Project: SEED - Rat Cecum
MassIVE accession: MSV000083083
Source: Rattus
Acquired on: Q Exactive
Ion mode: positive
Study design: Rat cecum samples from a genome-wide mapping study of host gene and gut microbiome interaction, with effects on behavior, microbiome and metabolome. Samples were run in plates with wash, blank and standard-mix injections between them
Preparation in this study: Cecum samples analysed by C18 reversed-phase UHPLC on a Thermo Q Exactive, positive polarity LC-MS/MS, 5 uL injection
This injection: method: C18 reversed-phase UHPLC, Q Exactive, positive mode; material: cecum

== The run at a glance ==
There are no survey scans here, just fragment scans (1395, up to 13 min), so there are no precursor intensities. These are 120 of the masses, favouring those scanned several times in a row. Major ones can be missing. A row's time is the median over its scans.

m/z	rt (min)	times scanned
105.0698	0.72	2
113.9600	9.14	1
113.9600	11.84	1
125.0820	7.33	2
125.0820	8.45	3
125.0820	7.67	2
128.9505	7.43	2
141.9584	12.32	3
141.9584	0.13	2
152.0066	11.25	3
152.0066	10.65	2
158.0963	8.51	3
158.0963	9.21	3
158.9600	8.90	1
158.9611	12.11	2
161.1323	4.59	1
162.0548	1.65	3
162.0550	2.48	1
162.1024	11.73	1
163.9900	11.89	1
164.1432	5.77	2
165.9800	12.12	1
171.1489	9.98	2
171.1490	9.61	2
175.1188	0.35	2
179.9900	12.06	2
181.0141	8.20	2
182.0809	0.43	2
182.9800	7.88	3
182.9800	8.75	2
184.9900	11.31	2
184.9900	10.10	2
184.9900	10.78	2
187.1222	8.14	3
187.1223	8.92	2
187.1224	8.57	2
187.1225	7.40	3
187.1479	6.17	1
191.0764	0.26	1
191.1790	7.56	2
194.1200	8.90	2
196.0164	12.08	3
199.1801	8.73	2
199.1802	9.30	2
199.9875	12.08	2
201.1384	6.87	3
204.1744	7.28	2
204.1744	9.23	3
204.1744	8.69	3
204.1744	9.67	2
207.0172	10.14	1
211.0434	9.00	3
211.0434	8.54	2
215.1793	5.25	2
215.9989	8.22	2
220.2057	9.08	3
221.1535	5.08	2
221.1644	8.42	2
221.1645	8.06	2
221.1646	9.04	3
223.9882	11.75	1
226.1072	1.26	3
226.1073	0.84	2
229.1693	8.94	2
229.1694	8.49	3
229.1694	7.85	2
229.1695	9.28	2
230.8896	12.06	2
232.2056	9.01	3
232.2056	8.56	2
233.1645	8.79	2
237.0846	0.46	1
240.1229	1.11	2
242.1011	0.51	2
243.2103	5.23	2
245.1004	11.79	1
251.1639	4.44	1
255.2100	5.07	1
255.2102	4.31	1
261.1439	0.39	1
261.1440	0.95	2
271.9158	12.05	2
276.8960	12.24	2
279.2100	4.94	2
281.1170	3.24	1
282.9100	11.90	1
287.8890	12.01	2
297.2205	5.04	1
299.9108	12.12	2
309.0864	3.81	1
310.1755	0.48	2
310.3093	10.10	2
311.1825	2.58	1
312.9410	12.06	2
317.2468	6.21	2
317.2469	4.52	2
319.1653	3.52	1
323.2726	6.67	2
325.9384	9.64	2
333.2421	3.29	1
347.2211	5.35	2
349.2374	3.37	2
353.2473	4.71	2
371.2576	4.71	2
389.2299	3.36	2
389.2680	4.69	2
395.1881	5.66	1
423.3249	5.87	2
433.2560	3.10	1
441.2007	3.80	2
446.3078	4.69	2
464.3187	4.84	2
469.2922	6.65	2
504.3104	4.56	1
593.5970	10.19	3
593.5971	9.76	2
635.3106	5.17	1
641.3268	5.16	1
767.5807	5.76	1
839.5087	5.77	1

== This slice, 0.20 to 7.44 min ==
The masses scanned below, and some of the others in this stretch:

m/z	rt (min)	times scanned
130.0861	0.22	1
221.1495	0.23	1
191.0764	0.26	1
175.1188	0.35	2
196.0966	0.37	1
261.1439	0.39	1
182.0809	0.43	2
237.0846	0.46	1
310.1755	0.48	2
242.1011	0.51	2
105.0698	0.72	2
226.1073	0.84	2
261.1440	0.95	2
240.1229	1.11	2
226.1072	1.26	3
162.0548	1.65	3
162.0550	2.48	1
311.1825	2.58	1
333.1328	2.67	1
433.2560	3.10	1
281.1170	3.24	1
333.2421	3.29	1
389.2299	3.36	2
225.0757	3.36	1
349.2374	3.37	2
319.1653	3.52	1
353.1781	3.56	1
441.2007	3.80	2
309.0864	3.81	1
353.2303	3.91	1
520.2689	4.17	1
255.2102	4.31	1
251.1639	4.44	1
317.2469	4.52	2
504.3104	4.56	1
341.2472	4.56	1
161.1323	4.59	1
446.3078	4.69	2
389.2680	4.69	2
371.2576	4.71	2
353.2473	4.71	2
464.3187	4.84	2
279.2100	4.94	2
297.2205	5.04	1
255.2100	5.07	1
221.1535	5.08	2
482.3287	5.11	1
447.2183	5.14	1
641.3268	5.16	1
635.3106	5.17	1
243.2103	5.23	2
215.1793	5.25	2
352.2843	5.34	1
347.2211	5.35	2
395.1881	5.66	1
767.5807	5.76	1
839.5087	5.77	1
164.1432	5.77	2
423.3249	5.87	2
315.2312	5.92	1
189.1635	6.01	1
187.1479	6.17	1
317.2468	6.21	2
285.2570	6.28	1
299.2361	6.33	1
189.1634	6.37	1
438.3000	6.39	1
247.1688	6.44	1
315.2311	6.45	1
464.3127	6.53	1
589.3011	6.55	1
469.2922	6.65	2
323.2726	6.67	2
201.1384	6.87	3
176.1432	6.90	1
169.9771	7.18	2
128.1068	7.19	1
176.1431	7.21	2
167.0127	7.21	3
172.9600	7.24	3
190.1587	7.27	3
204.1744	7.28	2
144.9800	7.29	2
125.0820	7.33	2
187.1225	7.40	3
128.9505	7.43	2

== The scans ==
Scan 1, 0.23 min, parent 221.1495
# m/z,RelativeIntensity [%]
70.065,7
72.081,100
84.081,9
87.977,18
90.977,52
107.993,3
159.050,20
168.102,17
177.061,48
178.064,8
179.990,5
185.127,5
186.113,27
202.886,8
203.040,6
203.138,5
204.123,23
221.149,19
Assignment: C9H21N2O4+; most likely C9H20N2O4 as [M+H]+. No structure assigned. Confidence 0.91.
Peak formulas, by exact mass:
70.065 C4H8N+
72.081 C4H10N+
84.081 C5H10N+
168.102 C9H14NO2+ loss of 2 H2O + NH3
185.127 C9H17N2O2+ loss of 2 H2O
186.113 C9H16NO3+ loss of H2O + NH3
203.138 C9H19N2O3+ loss of H2O
204.123 C9H18NO4+ loss of NH3
221.149 precursor
Candidates for C9H20N2O4 [M+H]+, with the chance of each:
17% NCCCCNCC(=O)C(O)C(O)CO (in silico)
83% not listed

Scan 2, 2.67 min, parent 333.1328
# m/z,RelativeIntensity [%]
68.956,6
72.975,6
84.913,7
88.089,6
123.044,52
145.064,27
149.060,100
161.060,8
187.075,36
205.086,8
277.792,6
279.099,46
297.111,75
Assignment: The ion is C18H21O6+. Confidence 1.00.
Peak formulas, by exact mass:
123.044 C7H7O2+
145.064 C10H9O+
149.060 C9H9O2+
161.060 C10H9O2+
187.075 C12H11O2+
205.086 C12H13O3+
297.111 C18H17O4+ loss of 2 H2O

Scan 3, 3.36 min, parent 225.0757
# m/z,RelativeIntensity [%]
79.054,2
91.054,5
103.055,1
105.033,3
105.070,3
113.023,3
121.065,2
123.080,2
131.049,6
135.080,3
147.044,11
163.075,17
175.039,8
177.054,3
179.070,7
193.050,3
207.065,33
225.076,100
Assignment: C11H13O5+; most likely C11H12O5 as [M+H]+. No structure assigned. Confidence 0.98.
Peak formulas, by exact mass:
79.054 C6H7+
91.054 C7H7+
103.055 C8H7+
105.033 C7H5O+
105.070 C8H9+
113.023 C5H5O3+
121.065 C8H9O+
123.080 C8H11O+
131.049 C9H7O+ loss of C2H6O4
135.080 C9H11O+ loss of C2H2O4
147.044 C9H7O2+ loss of C2H6O3
163.075 C10H11O2+ loss of CH2O3
175.039 C10H7O3+
177.054 C10H9O3+ loss of CH4O2
179.070 C10H11O3+ loss of CH2O2
193.050 C10H9O4+ loss of CH4O
207.065 C11H11O4+ loss of H2O
225.076 precursor
Candidates for C11H12O5 [M+H]+, with the chance of each:
27% Multiforisin A, CC=Cc1oc(=O)c(CO)c(OC)c1C=O
13% Erinaceolactone F, COc1cc2c(c(O)c1CCO)COC2=O
60% not listed

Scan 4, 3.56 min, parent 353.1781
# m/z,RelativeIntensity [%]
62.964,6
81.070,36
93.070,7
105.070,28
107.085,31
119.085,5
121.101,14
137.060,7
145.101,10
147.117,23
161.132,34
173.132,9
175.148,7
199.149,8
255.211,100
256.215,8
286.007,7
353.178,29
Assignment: The ion is C19H29O4S+. Confidence 0.99. Class: Steroids and steroid derivatives.
Peak formulas, by exact mass:
81.070 C6H9+
93.070 C7H9+
105.070 C8H9+
107.085 C8H11+
119.085 C9H11+
121.101 C9H13+
137.060 C8H9O2+
145.101 C11H13+
147.117 C11H15+
161.132 C12H17+
173.132 C13H17+
175.148 C13H19+
255.211 C19H27+ loss of H2O4S
353.178 precursor
Candidates, with the chance of each:
18% 4-androsten-3beta,17beta-diol 17-sulfate, CC12CCC(O)C=C1CCC1C2CCC2(C)C(OS(=O)(=O)O)CCC12 as [M+H-H2O]+
13% CC12C=CCC1C1CC=C3CC(OS(=O)(=O)O)CCC3(C)C1CC2 as [M+H]+
9% epiandrosterone sulfate, CC12CCC3C(CCC4CC(OS(=O)(=O)O)CCC43C)C1CCC2=O as [M+H-H2O]+
4% CC12CCC3C(CC=C4CC(S(=O)(=O)O)CCC43C)C1CCC2=O as [M+H]+
56% not listed

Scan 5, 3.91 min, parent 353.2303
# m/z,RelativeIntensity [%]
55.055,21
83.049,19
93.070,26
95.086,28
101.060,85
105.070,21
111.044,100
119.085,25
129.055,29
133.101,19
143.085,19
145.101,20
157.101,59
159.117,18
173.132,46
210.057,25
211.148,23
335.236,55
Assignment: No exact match. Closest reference: a known compound, CCC=CCC(O)C=CC1C(O)CC2OC(=CCCCC(=O)O)CC21 ([M+H]+ 351.2166), shifted by +2.0157 (+H2). That gives C20H32O5 ([M+H]+). The formula is firmer than the structure.
Peak formulas, by exact mass:
55.055 C4H7+
83.049 C5H7O+
93.070 C7H9+
95.086 C7H11+
101.060 C5H9O2+
105.070 C8H9+
111.044 C6H7O2+
119.085 C9H11+
129.055 C6H9O3+
133.101 C10H13+
143.085 C11H11+
145.101 C11H13+
157.101 C12H13+
159.117 C12H15+
173.132 C13H17+

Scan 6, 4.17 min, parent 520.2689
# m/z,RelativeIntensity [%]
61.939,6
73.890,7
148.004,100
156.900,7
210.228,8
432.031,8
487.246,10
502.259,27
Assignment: The ion is C26H43NNaO6S+. Confidence 0.91.
Peak formulas, by exact mass:
502.259 C26H41NNaO5S+ loss of H2O

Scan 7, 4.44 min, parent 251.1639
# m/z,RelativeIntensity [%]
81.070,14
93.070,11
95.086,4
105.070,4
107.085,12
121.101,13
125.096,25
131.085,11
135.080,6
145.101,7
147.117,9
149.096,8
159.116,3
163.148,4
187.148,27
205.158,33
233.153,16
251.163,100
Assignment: Level 3: related to the [M+H-H2O]+ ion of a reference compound, CCC=CC=CC1(C)OC(CC(CO)OC)=CC1=O, with +H2 (+2.0157 Da). Ion formula C15H23O3+. The formula is firmer than the structure.
Peak formulas, by exact mass:
81.070 C6H9+
93.070 C7H9+
95.086 C7H11+
105.070 C8H9+
107.085 C8H11+
121.101 C9H13+
125.096 C8H13O+
131.085 C10H11+
135.080 C9H11O+
145.101 C11H13+
147.117 C11H15+
149.096 C10H13O+
159.116 C12H15+ loss of C3H8O3
163.148 C12H19+ loss of C3H4O3
187.148 C14H19+ loss of CH2O2 + H2O
205.158 C14H21O+ loss of CH2O2
233.153 C15H21O2+ loss of H2O
251.163 precursor

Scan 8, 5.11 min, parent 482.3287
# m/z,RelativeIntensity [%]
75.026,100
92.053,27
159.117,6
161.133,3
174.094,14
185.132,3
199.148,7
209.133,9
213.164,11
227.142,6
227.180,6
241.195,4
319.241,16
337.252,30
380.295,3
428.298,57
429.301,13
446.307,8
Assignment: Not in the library, but it fragments like Met-CA (CSCCC(NC(=O)CCC(C)C1CCC2C3C(O)CC4CC(O)CCC4(C)C3CC(O)C12C)C(=O)O) offset by -58.0055 = -C2H2O2. That gives C27H47NO4S ([M+H]+). The formula is firmer than the structure.
Peak formulas, by exact mass:
75.026 C3H7S+
92.053 C3H10NS+
159.117 C12H15+
161.133 C12H17+
174.094 C8H16NOS+
185.132 C14H17+
199.148 C15H19+
209.133 C16H17+
213.164 C16H21+
227.142 C16H19O+
227.180 C17H23+
241.195 C18H25+
319.241 C24H31+
337.252 C24H33O+
380.295 C26H38NO+
428.298 C27H42NOS+ loss of 3 H2O
446.307 C27H44NO2S+ loss of 2 H2O

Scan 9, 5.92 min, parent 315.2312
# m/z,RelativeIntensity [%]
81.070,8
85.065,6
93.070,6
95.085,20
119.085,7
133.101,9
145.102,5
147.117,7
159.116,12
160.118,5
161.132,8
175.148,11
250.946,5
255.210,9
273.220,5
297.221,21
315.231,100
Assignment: The ion is C21H31O2+. Confidence 0.99.
Peak formulas, by exact mass:
81.070 C6H9+
85.065 C5H9O+
93.070 C7H9+
95.085 C7H11+
119.085 C9H11+
133.101 C10H13+
145.102 C11H13+
147.117 C11H15+
159.116 C12H15+
161.132 C12H17+
175.148 C13H19+
255.210 C19H27+ loss of C2H4O2
273.220 C19H29O+ loss of C2H2O
297.221 C21H29O+ loss of H2O
315.231 precursor

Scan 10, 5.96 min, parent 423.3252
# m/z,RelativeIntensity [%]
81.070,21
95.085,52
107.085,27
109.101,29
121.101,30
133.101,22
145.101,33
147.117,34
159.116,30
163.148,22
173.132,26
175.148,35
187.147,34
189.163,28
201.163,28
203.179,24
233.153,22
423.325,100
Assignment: The ion is C29H43O2+. Confidence 1.00.
Peak formulas, by exact mass:
81.070 C6H9+
95.085 C7H11+
107.085 C8H11+
109.101 C8H13+
121.101 C9H13+
133.101 C10H13+
145.101 C11H13+
147.117 C11H15+
159.116 C12H15+
163.148 C12H19+
173.132 C13H17+
175.148 C13H19+
187.147 C14H19+
189.163 C14H21+
201.163 C15H21+
203.179 C15H23+
233.153 C15H21O2+
423.325 precursor

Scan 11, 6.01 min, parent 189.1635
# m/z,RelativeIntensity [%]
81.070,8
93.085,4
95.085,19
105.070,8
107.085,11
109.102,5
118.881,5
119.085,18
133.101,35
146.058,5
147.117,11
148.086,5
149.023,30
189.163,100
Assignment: The ion is C14H21+. Confidence 1.00.
Peak formulas, by exact mass:
81.070 C6H9+
95.085 C7H11+ loss of C7H10
105.070 C8H9+ loss of C6H12
107.085 C8H11+ loss of C6H10
109.102 C8H13+ loss of C6H8
119.085 C9H11+ loss of C5H10
133.101 C10H13+ loss of C4H8
147.117 C11H15+ loss of C3H6
189.163 precursor

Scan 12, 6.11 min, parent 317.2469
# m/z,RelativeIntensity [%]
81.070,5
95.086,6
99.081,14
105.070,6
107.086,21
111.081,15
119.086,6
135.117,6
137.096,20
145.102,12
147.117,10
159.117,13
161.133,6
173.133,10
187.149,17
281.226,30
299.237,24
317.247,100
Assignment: C21H33O2+; most likely C21H32O2 as [M+H]+. No structure assigned. Confidence 0.82. Class: Steroids and steroid derivatives.
Peak formulas, by exact mass:
81.070 C6H9+
95.086 C7H11+
99.081 C6H11O+
105.070 C8H9+
107.086 C8H11+
111.081 C7H11O+
119.086 C9H11+
135.117 C10H15+
137.096 C9H13O+
145.102 C11H13+
147.117 C11H15+
159.117 C12H15+
161.133 C12H17+
173.133 C13H17+
187.149 C14H19+
281.226 C21H29+ loss of 2 H2O
299.237 C21H31O+ loss of H2O
317.247 precursor
Candidates for C21H32O2 [M+H]+, with the chance of each:
36% 5beta-pregnan-3,20-dione, CC(=O)C1CCC2C3CCC4CC(=O)CCC4(C)C3CCC12C
11% CC1=C2CC(O)CCC2(C)C2CCC3(C)C(=O)C(C)CC3C2C1
5% CC1=C2CCC3C(CCC4(C)C3CCC4(C)O)C2(C)CCC1=O
4% Aglawone, CC=C1C(=O)CC2C3CCC4CC(O)CCC4(C)C3CCC12C
4% CC(=O)C1(C)CCC2C3CCC4CC(O)CCC45C(CC21C)C35
40% not listed

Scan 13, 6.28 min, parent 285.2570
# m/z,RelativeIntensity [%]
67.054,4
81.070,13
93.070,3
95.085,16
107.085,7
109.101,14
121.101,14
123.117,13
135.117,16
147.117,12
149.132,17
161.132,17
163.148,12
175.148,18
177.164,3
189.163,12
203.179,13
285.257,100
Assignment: The ion is C21H33+. Confidence 1.00. Class: Steroids and steroid derivatives.
Peak formulas, by exact mass:
67.054 C5H7+
81.070 C6H9+
93.070 C7H9+
95.085 C7H11+
107.085 C8H11+
109.101 C8H13+
121.101 C9H13+
123.117 C9H15+
135.117 C10H15+
147.117 C11H15+
149.132 C11H17+
161.132 C12H17+
163.148 C12H19+
175.148 C13H19+
177.164 C13H21+
189.163 C14H21+ loss of C7H12
203.179 C15H23+ loss of C6H10
285.257 precursor
Candidates, with the chance of each:
46% pregnanediol, CC(O)C1CCC2C3CCC4CC(O)CCC4(C)C3CCC12C as [M+H-2H2O]+
4% 5alpha-pregnene-3beta-ol, C=CC1CCC2C3CCC4CC(O)CCC4(C)C3CCC12C as [M+H-H2O]+
50% not listed

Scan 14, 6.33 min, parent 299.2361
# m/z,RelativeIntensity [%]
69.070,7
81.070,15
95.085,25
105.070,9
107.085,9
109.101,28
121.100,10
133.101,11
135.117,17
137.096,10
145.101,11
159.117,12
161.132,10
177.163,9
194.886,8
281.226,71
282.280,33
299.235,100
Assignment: The ion is C21H31O+. Confidence 1.00. Class: Steroids and steroid derivatives.
Peak formulas, by exact mass:
69.070 C5H9+
81.070 C6H9+
95.085 C7H11+
105.070 C8H9+
107.085 C8H11+
109.101 C8H13+
121.100 C9H13+
133.101 C10H13+
135.117 C10H15+
137.096 C9H13O+
145.101 C11H13+
159.117 C12H15+
161.132 C12H17+
177.163 C13H21+
281.226 C21H29+ loss of H2O
299.235 precursor
Candidates, with the chance of each:
15% 5beta-pregnan-3,20-dione, CC(=O)C1CCC2C3CCC4CC(=O)CCC4(C)C3CCC12C as [M+H-H2O]+
4% C=C1CCCCC1=CC=C1CCCC2(C)C(C(C)=O)CCC12 as [M+H]+
3% CC(=O)C1(O)CCC2C3CCC4CCC=CC4(C)C3CCC21C as [M+H-H2O]+
78% not listed

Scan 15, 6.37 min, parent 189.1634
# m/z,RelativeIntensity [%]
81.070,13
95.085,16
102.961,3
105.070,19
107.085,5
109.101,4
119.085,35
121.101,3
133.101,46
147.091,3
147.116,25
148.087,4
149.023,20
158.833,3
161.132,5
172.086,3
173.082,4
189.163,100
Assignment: The ion is C14H21+. Confidence 1.00.
Peak formulas, by exact mass:
81.070 C6H9+
95.085 C7H11+ loss of C7H10
105.070 C8H9+ loss of C6H12
107.085 C8H11+ loss of C6H10
109.101 C8H13+ loss of C6H8
119.085 C9H11+ loss of C5H10
121.101 C9H13+ loss of C5H8
133.101 C10H13+ loss of C4H8
147.116 C11H15+ loss of C3H6
161.132 C12H17+ loss of C2H4
189.163 precursor
Candidates for C14H22O [M+H-H2O]+, with the chance of each:
9% C=C(C)C1CCC2(C)CCC(O)C=C2C1
3% CC1(O)CCC2C=CCC3C(C21)C3(C)C (in silico)
3% CC1=CC2(C=CC(C)O2)C(C(C)C)CC1
85% not listed

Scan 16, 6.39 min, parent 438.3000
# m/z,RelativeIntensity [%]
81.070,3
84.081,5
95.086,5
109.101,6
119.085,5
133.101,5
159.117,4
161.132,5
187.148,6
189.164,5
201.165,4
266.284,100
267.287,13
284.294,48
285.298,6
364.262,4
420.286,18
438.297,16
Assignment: Formula C28H39NO3 ([M+H]+), rings plus double bonds: 10. No structure assigned.
Peak formulas, by exact mass:
84.081 C5H10N+
95.086 C7H11+
109.101 C8H13+
119.085 C9H11+
133.101 C10H13+
159.117 C12H15+
161.132 C12H17+
187.148 C14H19+
189.164 C14H21+
364.262 C25H34NO+ loss of C3H6O2
438.297 precursor

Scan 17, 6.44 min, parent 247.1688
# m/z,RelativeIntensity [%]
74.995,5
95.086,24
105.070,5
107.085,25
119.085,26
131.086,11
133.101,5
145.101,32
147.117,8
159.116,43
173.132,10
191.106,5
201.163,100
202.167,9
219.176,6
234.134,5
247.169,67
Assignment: The ion is C16H23O2+. Confidence 1.00.
Peak formulas, by exact mass:
95.086 C7H11+
105.070 C8H9+
107.085 C8H11+
119.085 C9H11+
131.086 C10H11+
133.101 C10H13+
145.101 C11H13+
147.117 C11H15+
159.116 C12H15+ loss of C4H8O2
173.132 C13H17+ loss of C3H6O2
191.106 C12H15O2+ loss of C4H8
201.163 C15H21+ loss of CH2O2
247.169 precursor

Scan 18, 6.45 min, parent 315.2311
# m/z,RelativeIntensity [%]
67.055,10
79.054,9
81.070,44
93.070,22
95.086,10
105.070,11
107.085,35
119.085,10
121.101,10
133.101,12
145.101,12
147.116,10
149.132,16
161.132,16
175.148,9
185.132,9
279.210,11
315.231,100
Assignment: The ion is C21H31O2+. Confidence 1.00. Class: Steroids and steroid derivatives.
Peak formulas, by exact mass:
67.055 C5H7+
79.054 C6H7+
81.070 C6H9+
93.070 C7H9+
95.086 C7H11+
105.070 C8H9+
107.085 C8H11+
119.085 C9H11+
121.101 C9H13+
133.101 C10H13+
145.101 C11H13+
147.116 C11H15+
149.132 C11H17+
161.132 C12H17+
175.148 C13H19+
185.132 C14H17+
279.210 C21H27+ loss of 2 H2O
315.231 precursor

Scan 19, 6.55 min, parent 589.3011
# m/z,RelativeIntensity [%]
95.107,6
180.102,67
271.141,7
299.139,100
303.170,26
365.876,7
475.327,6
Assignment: C33H41N4O6+; most likely C33H40N4O6 as [M+H]+. No structure assigned. Confidence 0.97. Class: Tetrapyrroles and derivatives.
Peak formulas, by exact mass:
180.102 C10H14NO2+
299.139 C17H19N2O3+
303.170 C17H23N2O3+

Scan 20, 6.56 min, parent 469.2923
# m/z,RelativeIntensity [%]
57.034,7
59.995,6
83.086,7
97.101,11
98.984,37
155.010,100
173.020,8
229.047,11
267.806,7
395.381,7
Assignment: Lipid LPG O-16:1 (C22H45O8P, [M+H]+); chains and positions are not fixed. Confidence 0.90.
Peak formulas, by exact mass:
57.034 C3H5O+
83.086 C6H11+
97.101 C7H13+
98.984 H4O4P+
155.010 C3H8O5P+
173.020 C3H10O6P+
229.047 C6H14O7P+

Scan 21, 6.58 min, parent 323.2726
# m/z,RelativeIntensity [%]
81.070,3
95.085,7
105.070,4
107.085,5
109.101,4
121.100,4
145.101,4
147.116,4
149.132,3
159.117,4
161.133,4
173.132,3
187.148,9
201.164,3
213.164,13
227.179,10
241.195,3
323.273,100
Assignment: The ion is C24H35+. Confidence 0.94.
Peak formulas, by exact mass:
81.070 C6H9+
95.085 C7H11+
105.070 C8H9+
107.085 C8H11+
109.101 C8H13+
121.100 C9H13+
145.101 C11H13+
147.116 C11H15+
149.132 C11H17+
159.117 C12H15+
161.133 C12H17+
173.132 C13H17+
187.148 C14H19+
201.164 C15H21+
213.164 C16H21+
227.179 C17H23+ loss of C7H12
241.195 C18H25+ loss of C6H10
323.273 precursor

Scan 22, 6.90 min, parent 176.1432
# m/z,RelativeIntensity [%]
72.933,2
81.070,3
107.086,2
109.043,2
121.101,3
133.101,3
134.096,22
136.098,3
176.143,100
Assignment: The ion is C12H18N+. Confidence 0.99.
Peak formulas, by exact mass:
81.070 C6H9+ loss of C6H9N
107.086 C8H11+ loss of C4H7N
121.101 C9H13+ loss of C3H5N
133.101 C10H13+ loss of C2H5N
134.096 C9H12N+ loss of C3H6
176.143 precursor

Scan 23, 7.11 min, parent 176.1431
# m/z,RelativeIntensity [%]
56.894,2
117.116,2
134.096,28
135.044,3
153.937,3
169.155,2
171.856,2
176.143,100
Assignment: The ion is C12H18N+. Confidence 0.99.
Peak formulas, by exact mass:
134.096 C9H12N+ loss of C3H6
176.143 precursor

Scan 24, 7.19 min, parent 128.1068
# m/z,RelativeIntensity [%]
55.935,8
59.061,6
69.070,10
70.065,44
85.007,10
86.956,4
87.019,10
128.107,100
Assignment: The ion is C7H14NO+. Confidence 0.97.
Peak formulas, by exact mass:
69.070 C5H9+ loss of C2H5NO
70.065 C4H8N+ loss of C3H6O
128.107 precursor

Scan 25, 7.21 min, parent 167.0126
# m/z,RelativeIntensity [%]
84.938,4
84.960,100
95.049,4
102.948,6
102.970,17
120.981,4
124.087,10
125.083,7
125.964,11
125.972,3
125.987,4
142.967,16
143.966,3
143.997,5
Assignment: Likely inorganic or metal-containing ion. Confidence 0.80.

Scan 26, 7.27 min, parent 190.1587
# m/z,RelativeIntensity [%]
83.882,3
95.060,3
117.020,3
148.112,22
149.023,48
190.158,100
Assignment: Tentative composition C13H20N+.

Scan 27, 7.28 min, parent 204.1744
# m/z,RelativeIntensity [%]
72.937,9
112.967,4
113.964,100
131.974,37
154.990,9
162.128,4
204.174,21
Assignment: Tentative composition C14H22N+. This spectrum alone may not be enough to confirm it. Much of the strong signal is not assigned to this ion.

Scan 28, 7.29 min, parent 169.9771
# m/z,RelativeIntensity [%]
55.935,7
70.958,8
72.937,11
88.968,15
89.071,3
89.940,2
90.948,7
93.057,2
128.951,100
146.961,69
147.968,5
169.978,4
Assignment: Likely inorganic or metal-containing ion. Confidence 0.80.

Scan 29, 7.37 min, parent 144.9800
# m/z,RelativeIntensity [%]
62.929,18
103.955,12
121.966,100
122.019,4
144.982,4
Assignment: Likely inorganic or metal-containing ion. This scan alone may not settle the call. Confidence 0.78.

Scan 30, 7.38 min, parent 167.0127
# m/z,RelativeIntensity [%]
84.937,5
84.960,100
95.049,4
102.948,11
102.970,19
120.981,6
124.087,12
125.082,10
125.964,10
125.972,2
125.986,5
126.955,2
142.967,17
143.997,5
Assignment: Likely inorganic or metal-containing ion. Confidence 0.80.

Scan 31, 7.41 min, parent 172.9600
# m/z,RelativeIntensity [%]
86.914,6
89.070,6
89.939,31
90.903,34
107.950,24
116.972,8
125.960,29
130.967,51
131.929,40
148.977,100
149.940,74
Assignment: Likely inorganic or metal-containing ion. Confidence 0.80.

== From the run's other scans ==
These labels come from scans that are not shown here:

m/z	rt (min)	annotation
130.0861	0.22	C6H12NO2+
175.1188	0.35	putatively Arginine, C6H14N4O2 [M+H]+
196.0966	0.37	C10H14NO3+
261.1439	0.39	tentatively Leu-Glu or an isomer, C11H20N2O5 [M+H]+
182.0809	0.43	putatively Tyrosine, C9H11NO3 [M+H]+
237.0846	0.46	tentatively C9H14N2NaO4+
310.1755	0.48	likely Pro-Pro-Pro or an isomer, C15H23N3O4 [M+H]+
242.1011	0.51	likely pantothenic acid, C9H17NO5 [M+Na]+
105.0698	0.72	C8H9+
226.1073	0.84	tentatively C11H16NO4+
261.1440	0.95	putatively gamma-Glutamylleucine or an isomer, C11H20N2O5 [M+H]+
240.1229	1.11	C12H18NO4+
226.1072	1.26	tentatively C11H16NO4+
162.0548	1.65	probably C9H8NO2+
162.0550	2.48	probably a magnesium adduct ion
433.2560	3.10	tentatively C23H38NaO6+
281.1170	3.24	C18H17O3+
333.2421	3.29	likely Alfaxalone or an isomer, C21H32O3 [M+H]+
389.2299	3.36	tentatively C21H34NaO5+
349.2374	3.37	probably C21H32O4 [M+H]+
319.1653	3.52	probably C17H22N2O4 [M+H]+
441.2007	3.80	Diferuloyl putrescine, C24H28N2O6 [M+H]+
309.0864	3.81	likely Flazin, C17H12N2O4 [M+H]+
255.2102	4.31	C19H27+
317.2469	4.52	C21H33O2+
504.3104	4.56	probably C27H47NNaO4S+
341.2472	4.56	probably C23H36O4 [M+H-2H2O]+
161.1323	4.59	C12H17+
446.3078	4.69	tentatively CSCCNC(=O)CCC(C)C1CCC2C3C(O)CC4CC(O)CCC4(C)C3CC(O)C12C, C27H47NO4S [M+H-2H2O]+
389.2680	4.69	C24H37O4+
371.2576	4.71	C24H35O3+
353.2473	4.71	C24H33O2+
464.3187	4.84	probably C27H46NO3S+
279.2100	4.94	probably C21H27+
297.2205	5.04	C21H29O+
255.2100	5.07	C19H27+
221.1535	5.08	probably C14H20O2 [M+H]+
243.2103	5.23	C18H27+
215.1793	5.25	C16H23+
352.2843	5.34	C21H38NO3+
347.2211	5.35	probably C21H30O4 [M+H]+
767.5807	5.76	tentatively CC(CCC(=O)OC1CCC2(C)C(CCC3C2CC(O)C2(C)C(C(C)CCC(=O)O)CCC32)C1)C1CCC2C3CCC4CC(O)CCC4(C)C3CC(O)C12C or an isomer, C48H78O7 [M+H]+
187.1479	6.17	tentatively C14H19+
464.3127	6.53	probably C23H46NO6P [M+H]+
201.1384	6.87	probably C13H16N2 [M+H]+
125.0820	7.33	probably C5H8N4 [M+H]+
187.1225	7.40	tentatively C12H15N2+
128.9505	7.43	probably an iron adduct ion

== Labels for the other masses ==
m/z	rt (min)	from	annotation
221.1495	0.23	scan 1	probably C9H20N2O4 [M+H]+
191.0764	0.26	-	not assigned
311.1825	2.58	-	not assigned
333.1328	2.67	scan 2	C18H21O6+
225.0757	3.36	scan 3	probably C11H12O5 [M+H]+
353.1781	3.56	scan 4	C19H29O4S+
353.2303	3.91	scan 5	probably C20H32O5 [M+H]+
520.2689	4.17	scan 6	C26H43NNaO6S+
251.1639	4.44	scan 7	C15H23O3+
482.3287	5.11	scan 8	probably C27H47NO4S [M+H]+
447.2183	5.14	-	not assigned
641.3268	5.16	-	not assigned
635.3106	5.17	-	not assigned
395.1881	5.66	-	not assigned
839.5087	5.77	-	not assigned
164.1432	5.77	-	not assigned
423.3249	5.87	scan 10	C29H43O2+
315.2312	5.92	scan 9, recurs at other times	C21H31O2+ (perhaps background, or a peak's tail)
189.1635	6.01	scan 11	C14H21+
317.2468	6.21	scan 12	probably C21H32O2 [M+H]+
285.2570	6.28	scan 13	C21H33+
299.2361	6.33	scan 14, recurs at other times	C21H31O+ (perhaps background, or a peak's tail)
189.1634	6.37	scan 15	C14H21+
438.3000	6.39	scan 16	probably C28H39NO3 [M+H]+
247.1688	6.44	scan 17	C16H23O2+
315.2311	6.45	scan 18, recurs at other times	C21H31O2+ (perhaps background, or a peak's tail)
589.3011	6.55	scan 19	probably C33H40N4O6 [M+H]+
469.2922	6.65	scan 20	LPG O-16:1, C22H45O8P [M+H]+
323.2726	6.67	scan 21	C24H35+
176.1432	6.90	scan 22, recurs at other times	C12H18N+ (perhaps background, or a peak's tail)
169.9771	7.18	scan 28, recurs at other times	probably an inorganic or metal-containing ion (perhaps background, or a peak's tail)
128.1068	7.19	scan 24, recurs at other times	C7H14NO+ (perhaps background, or a peak's tail)
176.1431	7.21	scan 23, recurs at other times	C12H18N+ (perhaps background, or a peak's tail)
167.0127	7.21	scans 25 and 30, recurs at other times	probably an inorganic or metal-containing ion (perhaps background, or a peak's tail)
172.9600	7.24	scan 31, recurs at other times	probably an inorganic or metal-containing ion (perhaps background, or a peak's tail)
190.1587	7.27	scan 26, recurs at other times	tentatively C13H20N+ (perhaps background, or a peak's tail)
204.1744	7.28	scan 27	tentatively C14H22N+ (the spectrum may be mixed)
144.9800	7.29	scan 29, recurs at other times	probably an inorganic or metal-containing ion (perhaps background, or a peak's tail)